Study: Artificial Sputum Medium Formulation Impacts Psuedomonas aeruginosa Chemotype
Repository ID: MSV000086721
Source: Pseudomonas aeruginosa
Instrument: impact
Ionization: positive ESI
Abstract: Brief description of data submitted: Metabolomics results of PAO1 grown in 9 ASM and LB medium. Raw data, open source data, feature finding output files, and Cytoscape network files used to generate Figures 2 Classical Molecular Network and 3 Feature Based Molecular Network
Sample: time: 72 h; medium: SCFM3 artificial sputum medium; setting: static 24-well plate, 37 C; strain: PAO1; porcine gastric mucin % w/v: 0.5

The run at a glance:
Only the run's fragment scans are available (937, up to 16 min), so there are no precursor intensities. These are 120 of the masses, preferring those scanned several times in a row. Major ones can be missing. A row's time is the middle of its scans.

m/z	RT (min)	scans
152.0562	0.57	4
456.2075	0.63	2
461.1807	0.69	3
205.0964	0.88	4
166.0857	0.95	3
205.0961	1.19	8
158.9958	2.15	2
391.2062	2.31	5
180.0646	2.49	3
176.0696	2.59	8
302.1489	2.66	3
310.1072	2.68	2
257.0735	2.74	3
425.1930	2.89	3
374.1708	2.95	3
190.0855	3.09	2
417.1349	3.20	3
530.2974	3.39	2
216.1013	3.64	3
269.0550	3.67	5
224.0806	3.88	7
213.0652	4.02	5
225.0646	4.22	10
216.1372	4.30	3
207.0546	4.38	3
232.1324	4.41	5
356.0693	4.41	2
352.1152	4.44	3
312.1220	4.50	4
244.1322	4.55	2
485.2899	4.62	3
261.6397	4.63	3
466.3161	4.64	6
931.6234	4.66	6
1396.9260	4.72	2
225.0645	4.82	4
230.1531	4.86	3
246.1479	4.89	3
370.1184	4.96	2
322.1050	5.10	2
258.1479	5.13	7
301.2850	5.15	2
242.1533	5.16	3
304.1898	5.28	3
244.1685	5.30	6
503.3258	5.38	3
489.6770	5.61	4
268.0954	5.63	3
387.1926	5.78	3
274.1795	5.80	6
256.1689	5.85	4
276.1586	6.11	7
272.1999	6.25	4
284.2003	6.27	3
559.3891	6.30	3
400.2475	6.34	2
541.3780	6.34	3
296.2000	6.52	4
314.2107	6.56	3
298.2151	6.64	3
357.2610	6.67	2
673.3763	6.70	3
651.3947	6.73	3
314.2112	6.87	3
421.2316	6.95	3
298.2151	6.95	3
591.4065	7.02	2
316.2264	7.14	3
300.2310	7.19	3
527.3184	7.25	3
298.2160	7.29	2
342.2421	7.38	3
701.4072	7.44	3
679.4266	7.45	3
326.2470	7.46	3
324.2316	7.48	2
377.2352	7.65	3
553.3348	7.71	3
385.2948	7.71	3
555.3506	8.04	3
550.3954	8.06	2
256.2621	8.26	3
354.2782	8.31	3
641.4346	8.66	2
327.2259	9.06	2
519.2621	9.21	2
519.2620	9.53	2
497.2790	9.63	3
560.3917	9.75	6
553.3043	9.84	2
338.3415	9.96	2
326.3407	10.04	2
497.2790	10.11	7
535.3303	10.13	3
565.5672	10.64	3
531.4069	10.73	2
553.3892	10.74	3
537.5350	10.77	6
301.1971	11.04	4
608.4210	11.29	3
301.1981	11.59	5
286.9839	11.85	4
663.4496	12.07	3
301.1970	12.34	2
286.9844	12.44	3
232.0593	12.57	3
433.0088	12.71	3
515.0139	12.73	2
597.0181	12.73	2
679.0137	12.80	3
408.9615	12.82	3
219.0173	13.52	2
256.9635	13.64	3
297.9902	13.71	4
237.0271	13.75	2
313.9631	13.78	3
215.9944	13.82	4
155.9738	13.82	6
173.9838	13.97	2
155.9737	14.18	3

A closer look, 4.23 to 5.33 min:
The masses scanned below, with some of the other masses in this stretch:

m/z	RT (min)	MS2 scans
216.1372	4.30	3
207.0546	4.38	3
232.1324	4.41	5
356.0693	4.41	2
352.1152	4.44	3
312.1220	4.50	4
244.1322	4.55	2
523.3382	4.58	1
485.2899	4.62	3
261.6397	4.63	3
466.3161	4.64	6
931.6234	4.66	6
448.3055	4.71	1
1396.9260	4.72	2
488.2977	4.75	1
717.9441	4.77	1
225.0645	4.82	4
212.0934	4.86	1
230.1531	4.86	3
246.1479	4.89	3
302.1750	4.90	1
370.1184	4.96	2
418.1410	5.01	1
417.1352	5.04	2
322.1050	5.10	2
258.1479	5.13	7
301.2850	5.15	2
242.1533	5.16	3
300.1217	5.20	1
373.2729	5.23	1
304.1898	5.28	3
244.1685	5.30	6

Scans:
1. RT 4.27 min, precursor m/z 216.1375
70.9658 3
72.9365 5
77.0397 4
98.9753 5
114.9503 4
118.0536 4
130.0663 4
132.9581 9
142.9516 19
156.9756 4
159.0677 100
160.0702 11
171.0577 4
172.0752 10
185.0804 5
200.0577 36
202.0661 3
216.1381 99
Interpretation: C14H18NO+; most likely C14H17NO as [M+H]+. No structure assigned. This scan alone may not settle the call.
Possible structures for C14H17NO [M+H]+ (probability): Pseudane V, CCCCCc1cc(=O)c2ccccc2[nH]1: 0.22 | 2-isopentylquinoline-4-one, CC(C)CCc1cc(=O)c2ccccc2[nH]1: 0.03 | something else: 0.75
Peaks: 216.1381 = precursor | 172.0752 = C11H10NO+ (loss of C3H8) | 159.0677 = C10H9NO+•

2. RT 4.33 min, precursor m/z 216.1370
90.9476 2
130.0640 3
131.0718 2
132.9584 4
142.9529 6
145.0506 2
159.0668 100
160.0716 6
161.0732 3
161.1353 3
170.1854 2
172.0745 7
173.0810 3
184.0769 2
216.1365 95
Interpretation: Tentatively Pseudane V, CCCCCc1cc(=O)c2ccccc2[nH]1 (C14H17NO, [M+H]+).
Possible structures for C14H17NO [M+H]+ (probability): Pseudane V, CCCCCc1cc(=O)c2ccccc2[nH]1: 0.53 | 2-isopentylquinoline-4-one, CC(C)CCc1cc(=O)c2ccccc2[nH]1: 0.10 | something else: 0.37
Peaks: 216.1365 = precursor | 172.0745 = C11H10NO+ (loss of C3H8) | 159.0668 = C10H9NO+•

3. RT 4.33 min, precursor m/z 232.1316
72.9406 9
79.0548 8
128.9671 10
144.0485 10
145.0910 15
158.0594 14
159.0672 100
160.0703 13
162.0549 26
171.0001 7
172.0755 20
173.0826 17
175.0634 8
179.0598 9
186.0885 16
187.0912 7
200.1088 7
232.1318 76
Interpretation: C14H18NO2+; most likely C14H17NO2 as [M+H]+. No structure assigned.
Peaks: 232.1318 = precursor | 173.0826 = C11H11NO+• | 172.0755 = C11H10NO+ (loss of C3H8O) | 162.0549 = C9H8NO2+ (loss of C5H10) | 159.0672 = C10H9NO+• | 158.0594 = C10H8NO+ (loss of C4H10O) | 79.0548 = C6H7+

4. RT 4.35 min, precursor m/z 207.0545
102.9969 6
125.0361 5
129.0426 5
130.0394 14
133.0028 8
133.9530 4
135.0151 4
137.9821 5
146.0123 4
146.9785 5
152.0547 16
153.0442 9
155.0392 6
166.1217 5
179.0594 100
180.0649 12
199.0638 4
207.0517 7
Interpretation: Tentatively phenazine-1-carboxylic acid, O=C(O)c1cccc2nc3ccccc3nc12 (C13H8N2O2, [M+H-H2O]+). This scan alone may not settle the call.
Possible structures for C13H8N2O2 [M+H-H2O]+ (probability): phenazine-1-carboxylic acid, O=C(O)c1cccc2nc3ccccc3nc12: 0.62 | phenazin-1-yl formate, O=COc1cccc2nc3ccccc3nc12: 0.09 | something else: 0.29
Peaks: 179.0594 = C12H7N2+ (loss of CO)

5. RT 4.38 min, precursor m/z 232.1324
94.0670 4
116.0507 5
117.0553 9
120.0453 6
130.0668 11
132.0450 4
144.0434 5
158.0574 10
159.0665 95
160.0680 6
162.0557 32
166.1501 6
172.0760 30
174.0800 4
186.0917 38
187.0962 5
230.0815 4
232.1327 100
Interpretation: C14H18NO2+; most likely C14H17NO2 as [M+H]+. No structure assigned. Class: Quinolines and derivatives. This scan alone may not settle the call.
Possible structures for C14H17NO2 [M+H]+ (probability): 1-hydroxy-2-pentylquinolin-4-one, CCCCCc1cc(=O)c2ccccc2n1O: 0.45 | something else: 0.55
Peaks: 232.1327 = precursor | 186.0917 = C12H12NO+ (loss of C2H6O) | 172.0760 = C11H10NO+ (loss of C3H8O) | 159.0665 = C10H9NO+• | 144.0434 = C9H6NO+ (loss of C5H12O)

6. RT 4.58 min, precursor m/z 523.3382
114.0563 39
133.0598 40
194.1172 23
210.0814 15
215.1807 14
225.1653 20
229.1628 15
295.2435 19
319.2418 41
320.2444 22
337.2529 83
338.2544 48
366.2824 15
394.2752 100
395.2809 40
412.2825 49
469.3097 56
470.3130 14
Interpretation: Likely CC(CCC(=O)NCC(=O)NCC(=O)O)C1CCC2C3C(O)CC4CC(O)CCC4(C)C3CC(O)C12C or a close isomer (C28H46N2O7, [M+H]+).

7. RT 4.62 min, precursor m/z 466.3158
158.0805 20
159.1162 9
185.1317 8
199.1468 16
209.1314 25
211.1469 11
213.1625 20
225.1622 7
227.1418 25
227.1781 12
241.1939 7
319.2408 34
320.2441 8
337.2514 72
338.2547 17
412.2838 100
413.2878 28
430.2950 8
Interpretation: glycocholic acid, C26H43NO6, [M+H]+, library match (level 2). SMILES CC(CCC(=O)NCC(=O)O)C1CCC2C3C(O)CC4CC(O)CCC4(C)C3CC(O)C12C.
Peaks: 430.2950 = C26H40NO4+ (loss of 2 H2O) | 412.2838 = C26H38NO3+ (loss of 3 H2O) | 337.2514 = C24H33O+ | 319.2408 = C24H31+ | 241.1939 = C18H25+ | 227.1781 = C17H23+ | 227.1418 = C16H19O+ | 225.1622 = C17H21+ | 213.1625 = C16H21+ | 211.1469 = C16H19+ | 209.1314 = C16H17+ | 199.1468 = C15H19+ | 185.1317 = C14H17+ | 159.1162 = C12H15+ | 158.0805 = C7H12NO3+

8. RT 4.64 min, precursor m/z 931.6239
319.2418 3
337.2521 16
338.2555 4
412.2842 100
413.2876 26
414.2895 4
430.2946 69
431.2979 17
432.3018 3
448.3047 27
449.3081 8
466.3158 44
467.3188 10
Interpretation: Elutes with scan 7, and the two masses fit one molecule, C26H43NO6, as [M+H]+ there and [2M+H]+ here. The ion is then C52H87N2O12+.
Peaks: 466.3158 = C26H44NO6+ | 448.3047 = C26H42NO5+ | 430.2946 = C26H40NO4+ | 412.2842 = C26H38NO3+ | 337.2521 = C24H33O+

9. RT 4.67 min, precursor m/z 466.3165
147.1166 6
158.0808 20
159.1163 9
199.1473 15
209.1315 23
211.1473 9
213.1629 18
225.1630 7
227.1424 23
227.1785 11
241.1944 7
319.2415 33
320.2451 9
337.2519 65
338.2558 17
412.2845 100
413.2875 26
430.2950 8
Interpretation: C26H43NO6, seen as [M+H]+. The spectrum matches glycocholic acid, C(CC(C)C1CCC2C3C(O)CC4CC(O)CCC4(C)C3CC(O)C12C)C(=O)NCC(=O)O (MSI level 2). No standard was run, so an isomer is possible. (Steroids and steroid derivatives).
Peaks: 430.2950 = C26H40NO4+ (loss of 2 H2O) | 412.2845 = C26H38NO3+ (loss of 3 H2O) | 337.2519 = C24H33O+ | 319.2415 = C24H31+ | 241.1944 = C18H25+ | 227.1785 = C17H23+ | 227.1424 = C16H19O+ | 225.1630 = C17H21+ | 213.1629 = C16H21+ | 211.1473 = C16H19+ | 209.1315 = C16H17+ | 199.1473 = C15H19+ | 159.1163 = C12H15+ | 158.0808 = C7H12NO3+ | 147.1166 = C11H15+

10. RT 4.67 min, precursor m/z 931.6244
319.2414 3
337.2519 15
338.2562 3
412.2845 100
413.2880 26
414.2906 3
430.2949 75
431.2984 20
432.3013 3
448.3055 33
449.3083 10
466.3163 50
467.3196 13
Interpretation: Appears at about the same time as scan 7, and together they fit one molecule, C26H43NO6, as [M+H]+ there and [2M+H]+ here. So this ion is probably C52H87N2O12+.
Peaks: 466.3163 = C26H44NO6+ | 448.3055 = C26H42NO5+ | 430.2949 = C26H40NO4+ | 412.2845 = C26H38NO3+ | 337.2519 = C24H33O+

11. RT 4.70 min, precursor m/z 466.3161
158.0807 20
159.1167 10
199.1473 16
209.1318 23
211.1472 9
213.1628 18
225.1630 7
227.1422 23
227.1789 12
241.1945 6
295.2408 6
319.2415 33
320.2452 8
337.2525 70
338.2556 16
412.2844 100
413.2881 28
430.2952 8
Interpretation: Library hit: glycocholic acid; C26H43NO6; [M+H]+; CC(CCC(=O)NCC(=O)O)C1CCC2C3C(O)CC4CC(O)CCC4(C)C3CC(O)C12C. Belongs to Lipids and lipid-like molecules > Steroids and steroid derivatives.
Peaks: 430.2952 = C26H40NO4+ (loss of 2 H2O) | 412.2844 = C26H38NO3+ (loss of 3 H2O) | 337.2525 = C24H33O+ | 319.2415 = C24H31+ | 241.1945 = C18H25+ | 227.1789 = C17H23+ | 227.1422 = C16H19O+ | 225.1630 = C17H21+ | 213.1628 = C16H21+ | 211.1472 = C16H19+ | 209.1318 = C16H17+ | 199.1473 = C15H19+ | 159.1167 = C12H15+ | 158.0807 = C7H12NO3+

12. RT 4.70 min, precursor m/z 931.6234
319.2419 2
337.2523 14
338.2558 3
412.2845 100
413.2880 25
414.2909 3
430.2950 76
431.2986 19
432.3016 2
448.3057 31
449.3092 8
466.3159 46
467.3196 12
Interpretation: Comes out with scan 7, and the two masses fit one molecule, C26H43NO6, as [M+H]+ there and [2M+H]+ here. So this ion is probably C52H87N2O12+.
Peaks: 466.3159 = C26H44NO6+ | 448.3057 = C26H42NO5+ | 430.2950 = C26H40NO4+ | 412.2845 = C26H38NO3+ | 337.2523 = C24H33O+

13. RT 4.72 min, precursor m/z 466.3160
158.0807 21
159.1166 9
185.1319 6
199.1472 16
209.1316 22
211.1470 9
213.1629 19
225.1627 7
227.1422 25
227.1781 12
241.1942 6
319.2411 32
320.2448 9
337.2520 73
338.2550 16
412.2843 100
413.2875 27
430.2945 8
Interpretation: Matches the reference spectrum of glycocholic acid. Formula C26H43NO6, ion [M+H]+, structure CC(CCC(=O)NCC(=O)O)C1CCC2C3C(O)CC4CC(O)CCC4(C)C3CC(O)C12C.
Peaks: 430.2945 = C26H40NO4+ (loss of 2 H2O) | 412.2843 = C26H38NO3+ (loss of 3 H2O) | 337.2520 = C24H33O+ | 319.2411 = C24H31+ | 241.1942 = C18H25+ | 227.1781 = C17H23+ | 227.1422 = C16H19O+ | 225.1627 = C17H21+ | 213.1629 = C16H21+ | 211.1470 = C16H19+ | 209.1316 = C16H17+ | 199.1472 = C15H19+ | 185.1319 = C14H17+ | 159.1166 = C12H15+ | 158.0807 = C7H12NO3+

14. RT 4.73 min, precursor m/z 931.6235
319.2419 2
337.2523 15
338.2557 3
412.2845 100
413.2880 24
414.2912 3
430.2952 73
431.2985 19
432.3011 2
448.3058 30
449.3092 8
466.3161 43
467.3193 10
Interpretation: Comes out with scan 7, and the two masses fit one molecule, C26H43NO6, as [M+H]+ there and [2M+H]+ here. The ion is then C52H87N2O12+.
Peaks: 466.3161 = C26H44NO6+ | 448.3058 = C26H42NO5+ | 430.2952 = C26H40NO4+ | 412.2845 = C26H38NO3+ | 337.2523 = C24H33O+

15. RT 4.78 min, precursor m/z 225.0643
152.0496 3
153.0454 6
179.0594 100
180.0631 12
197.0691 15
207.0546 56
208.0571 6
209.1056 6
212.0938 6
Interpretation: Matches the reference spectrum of phenazine-1-carboxylic acid. Formula C13H8N2O2, ion [M+H]+, structure O=C(O)c1cccc2nc3ccccc3nc12. (Organoheterocyclic compounds > Diazanaphthalenes).
Peaks: 207.0546 = C13H7N2O+ (loss of H2O) | 197.0691 = C12H9N2O+ (loss of CO) | 179.0594 = C12H7N2+ (loss of CH2O2) | 152.0496 = C11H6N+ (loss of C2H3NO2)

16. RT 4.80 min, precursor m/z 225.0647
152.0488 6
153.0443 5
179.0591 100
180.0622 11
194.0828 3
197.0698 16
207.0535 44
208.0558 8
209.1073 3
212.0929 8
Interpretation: Putatively phenazine-1-carboxylic acid (C13H8N2O2, [M+H]+): O=C(O)c1cccc2nc3ccccc3nc12 A positional isomer or stereoisomer could give the same spectrum.
Peaks: 207.0535 = C13H7N2O+ (loss of H2O) | 197.0698 = C12H9N2O+ (loss of CO) | 179.0591 = C12H7N2+ (loss of CH2O2) | 152.0488 = C11H6N+ (loss of C2H3NO2)

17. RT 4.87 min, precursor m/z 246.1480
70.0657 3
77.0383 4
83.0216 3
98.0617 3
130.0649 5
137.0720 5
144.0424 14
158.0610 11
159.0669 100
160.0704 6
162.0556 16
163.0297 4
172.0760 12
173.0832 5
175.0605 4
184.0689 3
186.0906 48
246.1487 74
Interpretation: C15H20NO2+; most likely C15H19NO2 as [M+H]+. No structure assigned. Class: Quinolines and derivatives.
Possible structures for C15H19NO2 [M+H]+ (probability): 2-hexyl-1-hydroxyquinolin-4-one, CCCCCCc1cc(=O)c2ccccc2n1O: 0.47 | something else: 0.53
Peaks: 246.1487 = precursor | 186.0906 = C12H12NO+ (loss of C3H8O) | 172.0760 = C11H10NO+ (loss of C4H10O) | 159.0669 = C10H9NO+• | 130.0649 = C9H8N+ | 77.0383 = C6H5+

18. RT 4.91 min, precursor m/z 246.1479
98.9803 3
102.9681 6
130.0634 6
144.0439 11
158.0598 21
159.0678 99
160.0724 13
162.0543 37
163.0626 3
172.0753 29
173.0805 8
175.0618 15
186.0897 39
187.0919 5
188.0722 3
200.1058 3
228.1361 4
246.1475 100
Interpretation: C15H20NO2+; most likely C15H19NO2 as [M+H]+. No structure assigned. Class: Quinolines and derivatives.
Possible structures for C15H19NO2 [M+H]+ (probability): 2-hexyl-1-hydroxyquinolin-4-one, CCCCCCc1cc(=O)c2ccccc2n1O: 0.47 | something else: 0.53
Peaks: 246.1475 = precursor | 228.1361 = C15H18NO+ (loss of H2O) | 186.0897 = C12H12NO+ (loss of C3H8O) | 175.0618 = C10H9NO2+• | 172.0753 = C11H10NO+ (loss of C4H10O) | 162.0543 = C9H8NO2+ (loss of C6H12) | 159.0678 = C10H9NO+• | 158.0598 = C10H8NO+ (loss of C5H12O) | 144.0439 = C9H6NO+

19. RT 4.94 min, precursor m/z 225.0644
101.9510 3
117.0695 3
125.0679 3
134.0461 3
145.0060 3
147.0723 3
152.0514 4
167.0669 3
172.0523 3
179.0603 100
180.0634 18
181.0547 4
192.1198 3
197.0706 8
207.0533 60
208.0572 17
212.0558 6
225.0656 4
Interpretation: [M+H]+ of C13H8N2O2: phenazine-1-carboxylic acid, O=C(O)c1cccc2nc3ccccc3nc12. Class: Diazanaphthalenes.
Possible structures for C13H8N2O2 [M+H]+ (probability): phenazine-1-carboxylic acid, O=C(O)c1cccc2nc3ccccc3nc12: 0.93 | something else: 0.07
Peaks: 225.0656 = precursor | 207.0533 = C13H7N2O+ (loss of H2O) | 197.0706 = C12H9N2O+ (loss of CO) | 179.0603 = C12H7N2+ (loss of CH2O2)

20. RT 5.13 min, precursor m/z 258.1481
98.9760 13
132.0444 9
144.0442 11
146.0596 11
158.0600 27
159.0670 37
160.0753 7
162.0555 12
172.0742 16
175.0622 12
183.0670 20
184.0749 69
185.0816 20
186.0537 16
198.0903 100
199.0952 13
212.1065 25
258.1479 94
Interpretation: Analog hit: a known compound | CCCCCC=CCc1c(C)c(O)c2ccccc2[n+]1[O-] | [M+H]+ | delta -28.0313 | -C2H4. Likely C16H19NO2, observed as [M+H]+. The link is tentative.
Peaks: 258.1479 = precursor | 212.1065 = C14H14NO+ (loss of C2H6O) | 198.0903 = C13H12NO+ (loss of C3H8O) | 186.0537 = C11H8NO2+ (loss of C5H12) | 185.0816 = C12H11NO+• | 184.0749 = C12H10NO+ (loss of C4H10O) | 183.0670 = C12H9NO+• | 175.0622 = C10H9NO2+• | 172.0742 = C11H10NO+ (loss of C5H10O) | 162.0555 = C9H8NO2+ (loss of C7H12) | 160.0753 = C10H10NO+ (loss of C6H10O) | 159.0670 = C10H9NO+• | 158.0600 = C10H8NO+ | 146.0596 = C9H8NO+ | 144.0442 = C9H6NO+ | 132.0444 = C8H6NO+

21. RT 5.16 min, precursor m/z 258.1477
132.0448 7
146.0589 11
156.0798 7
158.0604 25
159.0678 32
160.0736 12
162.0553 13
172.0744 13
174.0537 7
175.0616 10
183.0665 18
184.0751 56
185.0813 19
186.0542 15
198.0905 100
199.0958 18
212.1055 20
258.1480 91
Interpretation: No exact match. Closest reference: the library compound, CCCCCC=CCc1c(C)c(O)c2ccccc2[n+]1[O-] ([M+H]+ 286.1802), shifted by -28.0313 (-C2H4). Formula C16H19NO2, [M+H]+. The scaffold is a hypothesis.
Peaks: 258.1480 = precursor | 212.1055 = C14H14NO+ (loss of C2H6O) | 198.0905 = C13H12NO+ (loss of C3H8O) | 186.0542 = C11H8NO2+ (loss of C5H12) | 184.0751 = C12H10NO+ (loss of C4H10O) | 183.0665 = C12H9NO+• | 175.0616 = C10H9NO2+• | 174.0537 = C10H8NO2+ (loss of C6H12) | 172.0744 = C11H10NO+ (loss of C5H10O) | 162.0553 = C9H8NO2+ (loss of C7H12) | 159.0678 = C10H9NO+• | 158.0604 = C10H8NO+ | 156.0798 = C11H10N+ | 146.0589 = C9H8NO+ | 132.0448 = C8H6NO+

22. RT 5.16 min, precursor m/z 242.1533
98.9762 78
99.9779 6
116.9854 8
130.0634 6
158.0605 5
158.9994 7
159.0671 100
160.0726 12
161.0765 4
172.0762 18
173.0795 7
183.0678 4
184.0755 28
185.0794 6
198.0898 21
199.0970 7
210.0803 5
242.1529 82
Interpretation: Ion formula C16H20NO+; adduct and structure open.
Peaks: 242.1529 = precursor | 198.0898 = C13H12NO+ (loss of C3H8) | 184.0755 = C12H10NO+ (loss of C4H10) | 172.0762 = C11H10NO+ (loss of C5H10) | 159.0671 = C10H9NO+• | 158.0605 = C10H8NO+ (loss of C6H12)

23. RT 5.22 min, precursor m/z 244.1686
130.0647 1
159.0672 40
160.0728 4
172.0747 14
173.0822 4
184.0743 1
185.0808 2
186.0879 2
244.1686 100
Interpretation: [M+H]+ of C16H21NO: HHQ, CCCCCCCc1cc(=O)c2ccccc2[nH]1. Class: Quinolines and derivatives.
Possible structures for C16H21NO [M+H]+ (probability): HHQ, CCCCCCCc1cc(=O)c2ccccc2[nH]1: 1.00 | something else: 0.00
Peaks: 244.1686 = precursor | 172.0747 = C11H10NO+ (loss of C5H12) | 159.0672 = C10H9NO+•

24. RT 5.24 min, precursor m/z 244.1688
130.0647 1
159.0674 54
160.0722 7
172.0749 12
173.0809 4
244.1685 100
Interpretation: [M+H]+ of C16H21NO: HHQ, CCCCCCCc1cc(=O)c2ccccc2[nH]1. Class: Quinolines and derivatives.
Possible structures for C16H21NO [M+H]+ (probability): HHQ, CCCCCCCc1cc(=O)c2ccccc2[nH]1: 1.00 | something else: 0.00
Peaks: 244.1685 = precursor | 172.0749 = C11H10NO+ (loss of C5H12) | 159.0674 = C10H9NO+•

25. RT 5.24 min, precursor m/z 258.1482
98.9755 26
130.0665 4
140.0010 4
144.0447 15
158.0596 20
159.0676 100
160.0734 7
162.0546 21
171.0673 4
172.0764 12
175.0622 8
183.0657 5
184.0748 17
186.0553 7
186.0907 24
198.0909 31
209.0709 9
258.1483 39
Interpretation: C16H20NO2+; most likely C16H19NO2 as [M+H]+. No structure assigned.
Possible structures for C16H19NO2 [M+H]+ (probability): CCCCCC=Cc1cc(=O)c2ccccc2n1O (in silico): 0.13 | 3-[(E)-hept-2-enyl]-1-hydroxyquinolin-4-one, CCCCC=CCc1cn(O)c2ccccc2c1=O: 0.09 | something else: 0.78
Peaks: 258.1483 = precursor | 198.0909 = C13H12NO+ (loss of C3H8O) | 186.0907 = C12H12NO+ (loss of C4H8O) | 186.0553 = C11H8NO2+ (loss of C5H12) | 184.0748 = C12H10NO+ (loss of C4H10O) | 162.0546 = C9H8NO2+ (loss of C7H12) | 159.0676 = C10H9NO+• | 158.0596 = C10H8NO+ | 144.0447 = C9H6NO+

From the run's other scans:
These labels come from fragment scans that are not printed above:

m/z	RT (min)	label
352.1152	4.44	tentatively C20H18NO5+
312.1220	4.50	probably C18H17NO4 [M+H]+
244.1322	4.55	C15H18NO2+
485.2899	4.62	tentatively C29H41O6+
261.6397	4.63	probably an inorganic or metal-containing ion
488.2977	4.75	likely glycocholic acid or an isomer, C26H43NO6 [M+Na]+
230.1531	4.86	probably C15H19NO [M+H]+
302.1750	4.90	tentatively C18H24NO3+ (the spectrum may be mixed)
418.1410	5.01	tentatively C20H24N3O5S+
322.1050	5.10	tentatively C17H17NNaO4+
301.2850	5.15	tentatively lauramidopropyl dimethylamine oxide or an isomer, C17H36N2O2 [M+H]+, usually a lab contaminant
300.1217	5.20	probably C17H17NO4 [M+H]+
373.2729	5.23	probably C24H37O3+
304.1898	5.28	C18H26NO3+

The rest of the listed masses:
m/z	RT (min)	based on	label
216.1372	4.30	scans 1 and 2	tentatively Pseudane V, C14H17NO [M+H]+
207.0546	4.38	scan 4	tentatively phenazine-1-carboxylic acid, C13H8N2O2 [M+H-H2O]+
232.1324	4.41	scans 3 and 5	probably C14H17NO2 [M+H]+
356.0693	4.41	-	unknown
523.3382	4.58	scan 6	likely CC(CCC(=O)NCC(=O)NCC(=O)O)C1CCC2C3C(O)CC4CC(O)CCC4(C)C3CC(O)C12C or an isomer, C28H46N2O7 [M+H]+
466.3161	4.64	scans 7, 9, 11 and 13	putatively glycocholic acid, C26H43NO6 [M+H]+
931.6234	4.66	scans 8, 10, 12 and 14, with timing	probably [2M+H]+ of the molecule that gives 466.3161 (putatively glycocholic acid)
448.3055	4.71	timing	probably [M+H-H2O]+ of the molecule that gives 466.3161 (putatively glycocholic acid)
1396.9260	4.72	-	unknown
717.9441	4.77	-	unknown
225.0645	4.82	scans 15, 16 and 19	putatively phenazine-1-carboxylic acid, C13H8N2O2 [M+H]+
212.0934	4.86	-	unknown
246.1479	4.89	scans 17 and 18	probably C15H19NO2 [M+H]+
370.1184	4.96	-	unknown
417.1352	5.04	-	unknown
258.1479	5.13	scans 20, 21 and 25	probably C16H19NO2 [M+H]+
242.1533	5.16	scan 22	C16H20NO+
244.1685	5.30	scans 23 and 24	HHQ, C16H21NO [M+H]+

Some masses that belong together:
- At 4.64 min, 3 masses probably come from one molecule, putatively glycocholic acid (C26H43NO6): 466.3161 [M+H]+, 448.3055 [M+H-H2O]+ and 931.6234 [2M+H]+.